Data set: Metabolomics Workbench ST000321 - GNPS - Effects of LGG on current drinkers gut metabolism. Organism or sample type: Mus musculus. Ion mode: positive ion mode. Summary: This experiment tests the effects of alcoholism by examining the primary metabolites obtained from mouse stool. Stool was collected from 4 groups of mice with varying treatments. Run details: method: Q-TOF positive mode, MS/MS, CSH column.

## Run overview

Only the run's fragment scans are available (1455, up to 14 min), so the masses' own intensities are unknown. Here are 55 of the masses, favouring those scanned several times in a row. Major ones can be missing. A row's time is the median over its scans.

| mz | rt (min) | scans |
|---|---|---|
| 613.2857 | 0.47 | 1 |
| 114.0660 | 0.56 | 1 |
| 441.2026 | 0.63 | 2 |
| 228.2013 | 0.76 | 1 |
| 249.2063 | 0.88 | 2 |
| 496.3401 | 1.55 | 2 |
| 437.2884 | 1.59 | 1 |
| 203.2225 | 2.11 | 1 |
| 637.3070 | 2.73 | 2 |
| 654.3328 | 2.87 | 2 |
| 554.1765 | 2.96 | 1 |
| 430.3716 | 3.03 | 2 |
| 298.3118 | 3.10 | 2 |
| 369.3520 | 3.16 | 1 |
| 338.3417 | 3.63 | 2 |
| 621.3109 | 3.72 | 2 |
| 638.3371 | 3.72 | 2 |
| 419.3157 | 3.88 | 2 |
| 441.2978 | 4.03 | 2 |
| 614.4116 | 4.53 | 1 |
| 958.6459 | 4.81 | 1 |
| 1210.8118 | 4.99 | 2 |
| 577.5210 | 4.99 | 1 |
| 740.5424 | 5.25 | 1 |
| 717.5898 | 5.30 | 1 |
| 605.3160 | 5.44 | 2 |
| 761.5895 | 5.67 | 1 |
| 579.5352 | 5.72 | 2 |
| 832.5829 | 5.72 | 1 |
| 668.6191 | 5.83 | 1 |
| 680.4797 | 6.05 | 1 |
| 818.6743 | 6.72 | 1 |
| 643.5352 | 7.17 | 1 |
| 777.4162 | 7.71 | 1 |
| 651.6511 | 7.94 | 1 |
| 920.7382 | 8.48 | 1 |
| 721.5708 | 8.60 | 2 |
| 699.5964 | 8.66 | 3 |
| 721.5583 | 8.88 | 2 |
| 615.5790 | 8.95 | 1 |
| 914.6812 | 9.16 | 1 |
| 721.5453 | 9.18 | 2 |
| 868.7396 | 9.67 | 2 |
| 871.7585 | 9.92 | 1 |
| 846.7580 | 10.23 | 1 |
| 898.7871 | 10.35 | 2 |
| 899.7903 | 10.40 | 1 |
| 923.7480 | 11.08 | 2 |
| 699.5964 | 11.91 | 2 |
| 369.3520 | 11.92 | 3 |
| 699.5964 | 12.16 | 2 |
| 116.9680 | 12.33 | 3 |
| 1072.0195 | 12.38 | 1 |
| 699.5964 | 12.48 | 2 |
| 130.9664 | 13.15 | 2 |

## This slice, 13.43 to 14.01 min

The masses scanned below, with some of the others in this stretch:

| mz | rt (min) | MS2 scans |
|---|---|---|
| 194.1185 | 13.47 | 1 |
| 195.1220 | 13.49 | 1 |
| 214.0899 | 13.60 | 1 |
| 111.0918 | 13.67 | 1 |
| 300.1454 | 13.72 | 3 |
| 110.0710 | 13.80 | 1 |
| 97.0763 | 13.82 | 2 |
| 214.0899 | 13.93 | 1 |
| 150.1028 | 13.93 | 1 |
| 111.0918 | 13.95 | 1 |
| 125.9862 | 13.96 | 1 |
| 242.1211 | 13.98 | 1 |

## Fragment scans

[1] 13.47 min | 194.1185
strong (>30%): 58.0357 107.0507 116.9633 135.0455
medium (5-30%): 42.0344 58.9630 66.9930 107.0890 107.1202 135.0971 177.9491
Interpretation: Ion formula probably C11H16NO2+. This scan alone may not settle the call. Much of the strong signal is not assigned to this ion.

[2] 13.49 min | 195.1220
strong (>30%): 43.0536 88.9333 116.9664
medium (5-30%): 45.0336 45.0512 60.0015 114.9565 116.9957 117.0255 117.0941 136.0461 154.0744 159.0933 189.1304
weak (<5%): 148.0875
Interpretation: By mass alone: 45.0336 C2H5O+, 43.0536 C3H7+.

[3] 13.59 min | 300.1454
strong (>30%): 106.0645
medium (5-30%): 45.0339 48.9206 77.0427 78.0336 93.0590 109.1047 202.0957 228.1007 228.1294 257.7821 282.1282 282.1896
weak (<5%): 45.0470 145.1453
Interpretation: Tentative formulas, best first: C14H22NO6+ 0.09. By mass alone: 106.0645 C7H8N+, 78.0336 C5H4N+.

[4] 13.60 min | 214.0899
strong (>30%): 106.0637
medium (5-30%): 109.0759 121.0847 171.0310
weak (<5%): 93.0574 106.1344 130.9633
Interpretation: Composition C10H16NO2S+; not identified further. This scan alone may not settle the call.

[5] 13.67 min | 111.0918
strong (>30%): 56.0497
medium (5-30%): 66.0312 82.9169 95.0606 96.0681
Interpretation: Composition C6H11N2+; not identified further. (p = 1.00)

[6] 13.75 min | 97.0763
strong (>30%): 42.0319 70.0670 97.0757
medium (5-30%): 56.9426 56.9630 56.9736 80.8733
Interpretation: Composition C5H9N2+; not identified further. This scan alone may not settle the call. Much of the strong signal is not assigned to this ion.

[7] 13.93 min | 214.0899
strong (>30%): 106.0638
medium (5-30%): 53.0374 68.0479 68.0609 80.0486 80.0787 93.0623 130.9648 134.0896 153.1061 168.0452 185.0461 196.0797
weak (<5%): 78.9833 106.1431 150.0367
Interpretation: C10H16NO2S+; most likely C10H15NO2S as [M+H]+. No structure assigned. This scan alone may not settle the call. (p = 0.84).
Ranked candidates for C10H15NO2S [M+H]+:
14% N-phenyl-N-propylmethanesulfonamide, CCCN(c1ccccc1)S(C)(=O)=O
86% not listed

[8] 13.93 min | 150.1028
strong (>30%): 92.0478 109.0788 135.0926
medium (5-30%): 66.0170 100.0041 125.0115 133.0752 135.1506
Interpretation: Losses from the precursor: NH3 to 133.0752. By mass alone: 133.0752 C8H9N2+.

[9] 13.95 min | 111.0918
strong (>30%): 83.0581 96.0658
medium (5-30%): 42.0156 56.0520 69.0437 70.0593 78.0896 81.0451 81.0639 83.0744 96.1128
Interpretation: Fragments: 81.0451 C4H5N2+, 69.0437 C3H5N2+. Composition C6H11N2+; not identified further. Much of the strong signal is not assigned to this ion.

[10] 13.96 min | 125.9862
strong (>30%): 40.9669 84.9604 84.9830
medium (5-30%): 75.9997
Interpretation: Reads as inorganic or metal-containing ion. (p = 0.65)

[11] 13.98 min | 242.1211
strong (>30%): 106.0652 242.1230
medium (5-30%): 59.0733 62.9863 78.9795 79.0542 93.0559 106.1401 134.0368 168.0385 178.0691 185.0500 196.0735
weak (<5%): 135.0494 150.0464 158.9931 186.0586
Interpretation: Tentative formulas, best first: C12H20NO2S+ 0.15. By mass alone: 106.0652 C7H8N+, 79.0542 C6H7+.

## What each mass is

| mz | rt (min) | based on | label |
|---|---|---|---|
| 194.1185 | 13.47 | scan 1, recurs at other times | tentatively C11H16NO2+ (the spectrum may be mixed) (perhaps background, or a peak's tail) |
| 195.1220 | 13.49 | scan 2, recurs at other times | not assigned (perhaps background, or a peak's tail) |
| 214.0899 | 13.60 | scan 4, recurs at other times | probably C10H16NO2S+ (perhaps background, or a peak's tail) |
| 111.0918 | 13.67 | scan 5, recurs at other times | C6H11N2+ (perhaps background, or a peak's tail) |
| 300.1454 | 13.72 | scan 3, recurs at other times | not assigned (perhaps background, or a peak's tail) |
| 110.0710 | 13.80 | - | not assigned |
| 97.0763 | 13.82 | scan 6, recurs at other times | probably C5H9N2+ (the spectrum may be mixed) (perhaps background, or a peak's tail) |
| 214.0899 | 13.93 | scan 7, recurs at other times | probably C10H15NO2S [M+H]+ (perhaps background, or a peak's tail) |
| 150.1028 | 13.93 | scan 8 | not assigned |
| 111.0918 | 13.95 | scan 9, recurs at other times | probably C6H11N2+ (the spectrum may be mixed) (perhaps background, or a peak's tail) |
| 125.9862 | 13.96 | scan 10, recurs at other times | probably an inorganic or metal-containing ion (perhaps background, or a peak's tail) |
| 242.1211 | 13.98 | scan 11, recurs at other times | not assigned (perhaps background, or a peak's tail) |